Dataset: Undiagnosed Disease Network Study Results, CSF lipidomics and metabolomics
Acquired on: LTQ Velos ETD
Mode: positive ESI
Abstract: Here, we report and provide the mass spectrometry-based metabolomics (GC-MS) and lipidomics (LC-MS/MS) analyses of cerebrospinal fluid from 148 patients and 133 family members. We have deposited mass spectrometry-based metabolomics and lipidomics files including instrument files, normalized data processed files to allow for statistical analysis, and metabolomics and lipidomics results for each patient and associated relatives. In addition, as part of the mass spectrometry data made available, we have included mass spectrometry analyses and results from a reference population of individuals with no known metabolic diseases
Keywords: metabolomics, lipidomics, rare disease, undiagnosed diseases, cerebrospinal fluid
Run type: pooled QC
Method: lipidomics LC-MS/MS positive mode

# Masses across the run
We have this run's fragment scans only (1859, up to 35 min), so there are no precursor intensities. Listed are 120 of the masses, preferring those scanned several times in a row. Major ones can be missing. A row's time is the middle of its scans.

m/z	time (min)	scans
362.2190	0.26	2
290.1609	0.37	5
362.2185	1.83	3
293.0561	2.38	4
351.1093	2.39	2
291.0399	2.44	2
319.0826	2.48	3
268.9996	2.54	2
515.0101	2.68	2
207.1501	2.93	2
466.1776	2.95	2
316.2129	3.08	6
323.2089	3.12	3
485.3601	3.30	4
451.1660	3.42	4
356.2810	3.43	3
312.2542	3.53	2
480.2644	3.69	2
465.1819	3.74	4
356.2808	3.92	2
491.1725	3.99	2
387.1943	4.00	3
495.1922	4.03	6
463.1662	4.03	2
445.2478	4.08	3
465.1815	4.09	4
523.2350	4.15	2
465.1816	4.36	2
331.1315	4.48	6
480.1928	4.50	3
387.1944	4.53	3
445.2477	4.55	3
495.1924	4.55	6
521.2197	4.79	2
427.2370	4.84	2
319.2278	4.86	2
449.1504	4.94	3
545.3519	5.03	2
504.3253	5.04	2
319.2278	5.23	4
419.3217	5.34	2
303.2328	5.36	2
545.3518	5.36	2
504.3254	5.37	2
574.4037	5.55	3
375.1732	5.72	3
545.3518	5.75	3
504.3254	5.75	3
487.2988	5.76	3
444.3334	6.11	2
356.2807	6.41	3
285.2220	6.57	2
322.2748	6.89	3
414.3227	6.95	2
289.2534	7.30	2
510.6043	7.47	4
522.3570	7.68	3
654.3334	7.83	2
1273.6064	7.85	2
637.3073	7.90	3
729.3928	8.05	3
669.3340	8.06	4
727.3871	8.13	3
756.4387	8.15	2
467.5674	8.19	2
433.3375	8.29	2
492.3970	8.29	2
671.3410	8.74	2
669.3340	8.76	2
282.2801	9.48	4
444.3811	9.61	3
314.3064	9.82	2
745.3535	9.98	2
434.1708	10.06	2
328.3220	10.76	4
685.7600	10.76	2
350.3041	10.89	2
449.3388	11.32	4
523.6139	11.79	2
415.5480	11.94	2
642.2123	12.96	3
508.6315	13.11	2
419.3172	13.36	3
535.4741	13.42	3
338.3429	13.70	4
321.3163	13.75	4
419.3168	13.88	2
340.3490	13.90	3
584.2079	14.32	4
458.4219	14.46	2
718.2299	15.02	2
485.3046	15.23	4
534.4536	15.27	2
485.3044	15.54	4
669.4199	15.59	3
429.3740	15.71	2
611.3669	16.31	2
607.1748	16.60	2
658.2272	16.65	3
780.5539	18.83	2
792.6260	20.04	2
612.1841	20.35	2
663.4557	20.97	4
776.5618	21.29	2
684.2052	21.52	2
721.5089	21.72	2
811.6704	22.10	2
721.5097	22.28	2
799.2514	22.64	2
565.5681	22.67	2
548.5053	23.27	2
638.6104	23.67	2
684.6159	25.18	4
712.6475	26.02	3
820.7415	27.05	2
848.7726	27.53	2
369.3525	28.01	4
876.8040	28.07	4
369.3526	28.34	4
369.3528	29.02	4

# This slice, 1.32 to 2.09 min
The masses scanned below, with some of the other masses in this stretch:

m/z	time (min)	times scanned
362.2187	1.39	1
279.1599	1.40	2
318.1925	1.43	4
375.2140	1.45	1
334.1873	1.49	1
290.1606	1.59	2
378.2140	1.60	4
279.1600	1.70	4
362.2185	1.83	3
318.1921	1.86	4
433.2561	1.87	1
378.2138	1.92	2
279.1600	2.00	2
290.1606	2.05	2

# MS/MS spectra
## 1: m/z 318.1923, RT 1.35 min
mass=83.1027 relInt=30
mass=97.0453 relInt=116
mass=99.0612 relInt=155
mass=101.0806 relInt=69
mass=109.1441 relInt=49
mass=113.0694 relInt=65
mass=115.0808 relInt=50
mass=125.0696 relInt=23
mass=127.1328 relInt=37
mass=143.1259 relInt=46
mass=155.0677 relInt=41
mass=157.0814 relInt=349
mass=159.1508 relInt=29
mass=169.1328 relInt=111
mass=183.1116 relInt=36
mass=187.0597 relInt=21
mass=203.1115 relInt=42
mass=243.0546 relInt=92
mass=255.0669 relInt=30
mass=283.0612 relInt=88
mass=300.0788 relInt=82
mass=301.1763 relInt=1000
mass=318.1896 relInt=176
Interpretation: Ion formula C15H28NO6+; adduct and structure open. A better scan would help confirm this. Much of the strong signal is not assigned to this ion.

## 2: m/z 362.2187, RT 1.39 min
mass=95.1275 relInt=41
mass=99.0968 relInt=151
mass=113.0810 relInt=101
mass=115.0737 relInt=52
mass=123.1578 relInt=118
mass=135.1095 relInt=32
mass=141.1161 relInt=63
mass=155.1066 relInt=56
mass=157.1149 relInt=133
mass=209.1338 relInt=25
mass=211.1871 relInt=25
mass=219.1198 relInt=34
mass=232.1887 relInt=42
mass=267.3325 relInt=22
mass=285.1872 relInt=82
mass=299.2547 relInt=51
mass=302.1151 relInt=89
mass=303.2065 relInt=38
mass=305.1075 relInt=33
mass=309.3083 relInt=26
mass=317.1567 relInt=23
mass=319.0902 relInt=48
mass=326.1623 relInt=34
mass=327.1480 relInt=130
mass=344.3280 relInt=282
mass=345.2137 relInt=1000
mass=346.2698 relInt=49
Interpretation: Ion formula C17H32NO7+; adduct and structure open. A better scan would help confirm this.

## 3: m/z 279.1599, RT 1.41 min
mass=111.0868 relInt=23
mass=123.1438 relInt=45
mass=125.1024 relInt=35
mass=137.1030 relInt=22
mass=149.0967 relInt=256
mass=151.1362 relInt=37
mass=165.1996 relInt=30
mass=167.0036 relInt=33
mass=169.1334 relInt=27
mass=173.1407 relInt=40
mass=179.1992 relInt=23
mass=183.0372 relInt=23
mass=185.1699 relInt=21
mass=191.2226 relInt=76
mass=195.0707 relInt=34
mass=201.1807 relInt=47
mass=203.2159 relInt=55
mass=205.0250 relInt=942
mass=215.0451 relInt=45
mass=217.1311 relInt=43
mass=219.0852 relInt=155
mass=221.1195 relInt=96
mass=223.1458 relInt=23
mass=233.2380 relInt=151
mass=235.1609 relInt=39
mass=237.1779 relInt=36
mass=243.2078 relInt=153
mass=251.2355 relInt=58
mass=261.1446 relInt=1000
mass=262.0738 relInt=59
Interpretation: Ion formula probably C16H23O4+. Much of the strong signal is not assigned to this ion.

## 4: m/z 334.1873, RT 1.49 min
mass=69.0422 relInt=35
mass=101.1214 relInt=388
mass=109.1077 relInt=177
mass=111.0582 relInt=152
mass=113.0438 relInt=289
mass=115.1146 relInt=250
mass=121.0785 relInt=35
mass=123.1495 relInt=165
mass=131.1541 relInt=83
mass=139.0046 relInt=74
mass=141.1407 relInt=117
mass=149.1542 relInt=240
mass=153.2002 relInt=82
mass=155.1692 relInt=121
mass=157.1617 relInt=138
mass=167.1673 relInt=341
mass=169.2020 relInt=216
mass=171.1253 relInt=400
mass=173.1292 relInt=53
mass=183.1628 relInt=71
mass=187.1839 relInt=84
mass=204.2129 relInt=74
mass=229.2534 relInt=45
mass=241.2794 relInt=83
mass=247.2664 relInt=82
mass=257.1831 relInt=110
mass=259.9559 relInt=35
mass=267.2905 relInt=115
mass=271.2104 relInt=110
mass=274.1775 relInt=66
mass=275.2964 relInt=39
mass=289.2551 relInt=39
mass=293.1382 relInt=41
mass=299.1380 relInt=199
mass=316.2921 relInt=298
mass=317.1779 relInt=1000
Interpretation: Ion formula probably C15H28NO7+. A better scan would help confirm this. Much of the strong signal is not assigned to this ion.

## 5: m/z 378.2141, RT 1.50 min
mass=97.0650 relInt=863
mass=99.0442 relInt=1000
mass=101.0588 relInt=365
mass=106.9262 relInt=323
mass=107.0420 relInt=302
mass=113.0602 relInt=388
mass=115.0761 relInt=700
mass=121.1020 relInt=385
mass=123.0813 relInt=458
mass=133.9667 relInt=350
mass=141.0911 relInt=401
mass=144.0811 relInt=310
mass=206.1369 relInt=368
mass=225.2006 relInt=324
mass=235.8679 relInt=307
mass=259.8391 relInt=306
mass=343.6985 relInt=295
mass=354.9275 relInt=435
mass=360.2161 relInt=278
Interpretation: Ion formula probably C17H32NO8+. A better scan would help confirm this. Confidence 0.75.
Annotated peaks:
141.0911 C8H13O2+
123.0813 C8H11O+
121.1020 C9H13+
115.0761 C6H11O2+
113.0602 C6H9O2+
99.0442 C5H7O2+
97.0650 C6H9O+

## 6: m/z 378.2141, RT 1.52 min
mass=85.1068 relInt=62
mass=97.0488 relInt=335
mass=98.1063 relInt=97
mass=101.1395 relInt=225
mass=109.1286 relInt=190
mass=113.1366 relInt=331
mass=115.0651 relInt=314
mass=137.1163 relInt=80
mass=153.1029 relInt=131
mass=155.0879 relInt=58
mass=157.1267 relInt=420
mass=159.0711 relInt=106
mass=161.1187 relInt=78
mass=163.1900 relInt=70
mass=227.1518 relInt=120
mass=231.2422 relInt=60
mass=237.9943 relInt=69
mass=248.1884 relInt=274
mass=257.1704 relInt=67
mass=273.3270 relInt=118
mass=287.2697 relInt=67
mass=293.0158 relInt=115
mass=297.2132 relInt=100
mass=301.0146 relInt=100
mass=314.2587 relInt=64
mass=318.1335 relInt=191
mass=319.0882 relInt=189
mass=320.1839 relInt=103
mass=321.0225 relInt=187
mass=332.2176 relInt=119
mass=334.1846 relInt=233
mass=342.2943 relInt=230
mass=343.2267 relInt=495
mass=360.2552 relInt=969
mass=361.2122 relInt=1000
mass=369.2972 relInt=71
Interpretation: Ion formula probably C17H32NO8+. A better scan would help confirm this.

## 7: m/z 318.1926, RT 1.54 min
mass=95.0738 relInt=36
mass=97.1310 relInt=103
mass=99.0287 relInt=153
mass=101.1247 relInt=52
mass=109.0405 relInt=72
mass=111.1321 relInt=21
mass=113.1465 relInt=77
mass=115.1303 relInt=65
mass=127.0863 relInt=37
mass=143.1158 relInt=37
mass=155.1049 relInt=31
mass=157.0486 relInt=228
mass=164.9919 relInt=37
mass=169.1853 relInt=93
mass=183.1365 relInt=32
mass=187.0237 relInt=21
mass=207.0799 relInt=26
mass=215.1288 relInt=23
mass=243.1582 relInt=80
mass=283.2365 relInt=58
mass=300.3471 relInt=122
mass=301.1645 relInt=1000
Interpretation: Ion formula C15H28NO6+; adduct and structure open. A better scan would help confirm this.

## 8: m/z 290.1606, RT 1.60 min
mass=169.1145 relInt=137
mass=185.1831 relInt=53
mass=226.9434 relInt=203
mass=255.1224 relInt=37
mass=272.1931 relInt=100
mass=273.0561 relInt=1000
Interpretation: Ion formula C13H24NO6+; adduct and structure open. A better scan would help confirm this. Much of the strong signal is not assigned to this ion.

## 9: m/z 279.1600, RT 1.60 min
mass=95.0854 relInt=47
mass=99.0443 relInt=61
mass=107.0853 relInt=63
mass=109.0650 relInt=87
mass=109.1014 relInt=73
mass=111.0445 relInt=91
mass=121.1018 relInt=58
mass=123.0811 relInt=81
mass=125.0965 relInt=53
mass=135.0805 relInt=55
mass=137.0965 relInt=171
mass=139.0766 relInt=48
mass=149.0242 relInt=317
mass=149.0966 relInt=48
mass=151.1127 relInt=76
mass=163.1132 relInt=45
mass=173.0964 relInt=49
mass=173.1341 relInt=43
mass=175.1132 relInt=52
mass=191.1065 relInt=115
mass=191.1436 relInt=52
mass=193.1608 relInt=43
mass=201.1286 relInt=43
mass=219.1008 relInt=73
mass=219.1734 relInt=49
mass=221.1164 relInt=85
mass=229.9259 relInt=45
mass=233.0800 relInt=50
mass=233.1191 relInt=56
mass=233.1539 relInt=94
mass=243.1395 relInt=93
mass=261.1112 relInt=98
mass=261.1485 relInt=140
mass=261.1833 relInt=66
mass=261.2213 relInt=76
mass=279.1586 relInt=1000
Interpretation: C16H23O4+; most likely C16H22O4 as [M+H]+. No structure assigned. Confidence 1.00.
Annotated peaks:
279.1586 C16H23O4+ precursor
243.1395 C16H19O2+ (loss of 2 H2O)
233.1539 C15H21O2+ (loss of CH2O2)
233.1191 C14H17O3+ (loss of C2H6O)
201.1286 C14H17O+ (loss of C2H6O3)
191.1436 C13H19O+ (loss of C3H4O3)
191.1065 C12H15O2+ (loss of C4H8O2)
175.1132 C12H15O+ (loss of C4H8O3)
173.1341 C13H17+ (loss of C3H6O4)
173.0964 C12H13O+ (loss of C4H10O3)
163.1132 C11H15O+ (loss of C5H8O3)
151.1127 C10H15O+ (loss of C6H8O3)
149.0966 C10H13O+ (loss of C6H10O3)
149.0242 C8H5O3+ (loss of C8H18O)
139.0766 C8H11O2+ (loss of C8H12O2)
137.0965 C9H13O+ (loss of C7H10O3)
135.0805 C9H11O+ (loss of C7H12O3)
125.0965 C8H13O+ (loss of C8H10O3)
123.0811 C8H11O+ (loss of C8H12O3)
121.1018 C9H13+ (loss of C7H10O4)
111.0445 C6H7O2+ (loss of C10H16O2)
109.1014 C8H13+ (loss of C8H10O4)
109.0650 C7H9O+ (loss of C9H14O3)
107.0853 C8H11+ (loss of C8H12O4)
99.0443 C5H7O2+ (loss of C11H16O2)
95.0854 C7H11+ (loss of C9H12O4)
Candidates for C16H22O4 [M+H]+, with the chance of each:
Dibutyl phthalate, CCCCOC(=O)c1ccccc1C(=O)OCCCC 0.14
none of these 0.86

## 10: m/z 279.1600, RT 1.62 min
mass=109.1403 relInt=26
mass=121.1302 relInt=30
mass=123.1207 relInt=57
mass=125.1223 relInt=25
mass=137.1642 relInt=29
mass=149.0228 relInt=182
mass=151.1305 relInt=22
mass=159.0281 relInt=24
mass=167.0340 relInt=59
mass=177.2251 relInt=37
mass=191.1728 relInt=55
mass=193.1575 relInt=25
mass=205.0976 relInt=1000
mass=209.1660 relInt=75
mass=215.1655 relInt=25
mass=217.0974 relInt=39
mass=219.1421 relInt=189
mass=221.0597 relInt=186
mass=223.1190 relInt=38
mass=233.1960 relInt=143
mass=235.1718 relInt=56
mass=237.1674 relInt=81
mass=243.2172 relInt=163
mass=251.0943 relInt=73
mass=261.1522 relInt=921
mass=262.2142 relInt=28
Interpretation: Ion formula probably C16H23O4+.

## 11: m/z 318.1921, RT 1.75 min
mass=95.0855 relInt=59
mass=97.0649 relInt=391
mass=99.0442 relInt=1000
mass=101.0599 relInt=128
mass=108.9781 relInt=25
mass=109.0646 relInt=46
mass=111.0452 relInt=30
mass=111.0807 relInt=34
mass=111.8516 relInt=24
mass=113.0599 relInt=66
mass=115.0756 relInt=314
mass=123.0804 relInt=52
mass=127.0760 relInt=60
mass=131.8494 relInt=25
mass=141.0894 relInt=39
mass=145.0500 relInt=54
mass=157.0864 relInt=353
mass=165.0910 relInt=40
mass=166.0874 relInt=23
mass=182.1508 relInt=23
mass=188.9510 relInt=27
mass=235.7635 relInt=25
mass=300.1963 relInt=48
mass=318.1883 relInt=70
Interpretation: C15H28NO6+; most likely C15H24O6 as [M+NH4]+. No structure assigned. Confidence 0.92.
Annotated peaks:
165.0910 C10H13O2+
157.0864 C8H13O3+ (loss of C7H15NO3)
145.0500 C6H9O4+ (loss of C9H19NO2)
127.0760 C7H11O2+ (loss of C8H17NO4)
123.0804 C8H11O+ (loss of C7H17NO5)
115.0756 C6H11O2+
113.0599 C6H9O2+
109.0646 C7H9O+
101.0599 C5H9O2+
99.0442 C5H7O2+
97.0649 C6H9O+
95.0855 C7H11+

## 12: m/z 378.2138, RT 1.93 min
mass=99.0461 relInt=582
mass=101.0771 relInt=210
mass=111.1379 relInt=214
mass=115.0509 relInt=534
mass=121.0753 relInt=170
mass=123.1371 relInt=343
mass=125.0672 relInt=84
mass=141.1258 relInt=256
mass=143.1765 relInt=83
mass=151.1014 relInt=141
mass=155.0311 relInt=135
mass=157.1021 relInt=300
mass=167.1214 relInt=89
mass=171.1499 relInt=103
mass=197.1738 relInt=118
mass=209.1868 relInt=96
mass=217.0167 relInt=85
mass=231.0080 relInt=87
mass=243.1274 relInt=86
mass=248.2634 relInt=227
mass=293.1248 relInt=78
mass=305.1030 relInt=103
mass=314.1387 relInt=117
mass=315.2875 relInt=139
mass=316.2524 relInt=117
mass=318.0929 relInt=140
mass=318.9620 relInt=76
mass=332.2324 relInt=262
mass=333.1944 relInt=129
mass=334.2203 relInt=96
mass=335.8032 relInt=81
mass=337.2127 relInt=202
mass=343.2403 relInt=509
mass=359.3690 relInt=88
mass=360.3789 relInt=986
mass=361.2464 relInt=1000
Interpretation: Ion formula probably C17H32NO8+. A better scan would help confirm this.

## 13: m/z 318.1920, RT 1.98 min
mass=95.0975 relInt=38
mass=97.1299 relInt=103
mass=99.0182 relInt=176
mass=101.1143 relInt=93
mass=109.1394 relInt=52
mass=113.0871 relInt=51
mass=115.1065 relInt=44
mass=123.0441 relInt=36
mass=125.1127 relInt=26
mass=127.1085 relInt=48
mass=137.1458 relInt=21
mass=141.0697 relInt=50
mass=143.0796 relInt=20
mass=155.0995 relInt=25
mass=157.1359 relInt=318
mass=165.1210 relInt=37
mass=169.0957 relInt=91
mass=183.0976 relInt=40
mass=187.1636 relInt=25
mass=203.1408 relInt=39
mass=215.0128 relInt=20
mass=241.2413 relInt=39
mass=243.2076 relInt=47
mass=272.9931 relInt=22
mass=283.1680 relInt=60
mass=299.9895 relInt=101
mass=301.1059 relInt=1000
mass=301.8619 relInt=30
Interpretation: Ion formula C15H28NO6+; adduct and structure open. A better scan would help confirm this. Much of the strong signal is not assigned to this ion.

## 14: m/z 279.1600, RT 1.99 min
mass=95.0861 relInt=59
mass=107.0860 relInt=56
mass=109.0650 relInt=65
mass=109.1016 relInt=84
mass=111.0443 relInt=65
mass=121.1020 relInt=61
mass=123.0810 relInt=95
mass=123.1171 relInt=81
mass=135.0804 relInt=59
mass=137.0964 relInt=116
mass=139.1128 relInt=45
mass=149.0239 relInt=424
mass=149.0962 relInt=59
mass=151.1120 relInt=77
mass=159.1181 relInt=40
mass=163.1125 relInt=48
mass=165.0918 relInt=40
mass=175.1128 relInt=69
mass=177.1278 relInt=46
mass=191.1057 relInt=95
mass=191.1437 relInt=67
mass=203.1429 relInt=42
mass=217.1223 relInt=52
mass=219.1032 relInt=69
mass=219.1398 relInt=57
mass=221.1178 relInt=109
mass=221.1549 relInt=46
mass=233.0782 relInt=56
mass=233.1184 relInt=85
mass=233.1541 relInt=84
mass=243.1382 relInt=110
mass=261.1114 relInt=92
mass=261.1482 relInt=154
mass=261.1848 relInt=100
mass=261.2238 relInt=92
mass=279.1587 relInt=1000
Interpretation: C16H23O4+; most likely C16H22O4 as [M+H]+. No structure assigned. Confidence 0.95.
Annotated peaks:
279.1587 C16H23O4+ precursor
243.1382 C16H19O2+ (loss of 2 H2O)
233.1541 C15H21O2+ (loss of CH2O2)
233.1184 C14H17O3+ (loss of C2H6O)
221.1549 C14H21O2+ (loss of C2H2O2)
221.1178 C13H17O3+ (loss of C3H6O)
219.1032 C13H15O3+ (loss of C3H8O)
217.1223 C14H17O2+ (loss of C2H6O2)
203.1429 C14H19O+ (loss of C2H4O3)
191.1437 C13H19O+ (loss of C3H4O3)
177.1278 C12H17O+ (loss of C4H6O3)
175.1128 C12H15O+ (loss of C4H8O3)
165.0918 C10H13O2+ (loss of C6H10O2)
163.1125 C11H15O+ (loss of C5H8O3)
159.1181 C12H15+ (loss of C4H8O4)
151.1120 C10H15O+ (loss of C6H8O3)
149.0962 C10H13O+ (loss of C6H10O3)
149.0239 C8H5O3+ (loss of C8H18O)
139.1128 C9H15O+ (loss of C7H8O3)
137.0964 C9H13O+ (loss of C7H10O3)
135.0804 C9H11O+ (loss of C7H12O3)
123.1171 C9H15+ (loss of C7H8O4)
123.0810 C8H11O+ (loss of C8H12O3)
121.1020 C9H13+ (loss of C7H10O4)
111.0443 C6H7O2+ (loss of C10H16O2)
109.1016 C8H13+ (loss of C8H10O4)
109.0650 C7H9O+ (loss of C9H14O3)
107.0860 C8H11+ (loss of C8H12O4)
95.0861 C7H11+ (loss of C9H12O4)
Candidates for C16H22O4 [M+H]+, with the chance of each:
Dibutyl phthalate, CCCCOC(=O)c1ccccc1C(=O)OCCCC 0.14
none of these 0.86

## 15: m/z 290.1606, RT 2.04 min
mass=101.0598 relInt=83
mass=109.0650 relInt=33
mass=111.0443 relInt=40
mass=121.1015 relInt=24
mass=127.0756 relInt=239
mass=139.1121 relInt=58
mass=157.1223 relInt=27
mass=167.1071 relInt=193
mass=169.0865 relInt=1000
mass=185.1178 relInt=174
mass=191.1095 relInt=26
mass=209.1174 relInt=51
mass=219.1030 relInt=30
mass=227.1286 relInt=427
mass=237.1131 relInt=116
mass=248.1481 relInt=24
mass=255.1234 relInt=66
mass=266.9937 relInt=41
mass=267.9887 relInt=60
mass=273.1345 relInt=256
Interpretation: C13H24NO6+; most likely C13H20O6 as [M+NH4]+. No structure assigned. Confidence 0.91.
Annotated peaks:
273.1345 C13H21O6+ (loss of NH3)
255.1234 C13H19O5+ (loss of H2O + NH3)
237.1131 C13H17O4+ (loss of 2 H2O + NH3)
227.1286 C12H19O4+ (loss of CH5NO2)
209.1174 C12H17O3+
185.1178 C10H17O3+ (loss of C3H7NO3)
169.0865 C9H13O3+ (loss of C4H11NO3)
167.1071 C10H15O2+ (loss of C3H9NO4)
139.1121 C9H15O+ (loss of C4H9NO5)
127.0756 C7H11O2+ (loss of C6H13NO4)
101.0598 C5H9O2+ (loss of C8H15NO4)
Candidates for C13H20O6 [M+NH4]+, with the chance of each:
6,8-dioxotridecanedioic acid, O=C(O)CCCCC(=O)CC(=O)CCCCC(=O)O 0.05
CCC1CC(=O)OC(C)CC(=O)OC(C)CC(=O)O1 0.03
CC(C)(CC(=O)CC(=O)CC(C)(C)C(=O)O)C(=O)O (in silico) 0.03
none of these 0.89

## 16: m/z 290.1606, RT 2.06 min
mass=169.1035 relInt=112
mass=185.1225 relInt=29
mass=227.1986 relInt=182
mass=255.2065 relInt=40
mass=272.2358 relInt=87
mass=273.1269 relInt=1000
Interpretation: Ion formula C13H24NO6+; adduct and structure open. A better scan would help confirm this. Much of the strong signal is not assigned to this ion.

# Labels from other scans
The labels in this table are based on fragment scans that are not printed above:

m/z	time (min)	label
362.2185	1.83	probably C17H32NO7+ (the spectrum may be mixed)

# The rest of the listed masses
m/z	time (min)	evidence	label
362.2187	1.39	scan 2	probably C17H32NO7+
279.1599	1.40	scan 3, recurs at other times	tentatively C16H23O4+ (the spectrum may be mixed) (perhaps background, or a peak's tail)
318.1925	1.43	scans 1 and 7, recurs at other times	probably C15H28NO6+ (the spectrum may be mixed) (perhaps background, or a peak's tail)
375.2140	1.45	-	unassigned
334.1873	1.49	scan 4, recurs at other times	tentatively C15H28NO7+ (the spectrum may be mixed) (perhaps background, or a peak's tail)
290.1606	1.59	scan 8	probably C13H24NO6+ (the spectrum may be mixed)
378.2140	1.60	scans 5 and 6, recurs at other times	tentatively C17H32NO8+ (perhaps background, or a peak's tail)
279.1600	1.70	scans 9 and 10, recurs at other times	probably C16H22O4 [M+H]+ (perhaps background, or a peak's tail)
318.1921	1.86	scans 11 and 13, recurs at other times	probably C15H24O6 [M+NH4]+ (perhaps background, or a peak's tail)
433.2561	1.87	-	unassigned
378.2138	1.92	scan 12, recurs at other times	tentatively C17H32NO8+ (perhaps background, or a peak's tail)
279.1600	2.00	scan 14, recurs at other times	probably C16H22O4 [M+H]+ (perhaps background, or a peak's tail)
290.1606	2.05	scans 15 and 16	probably C13H20O6 [M+NH4]+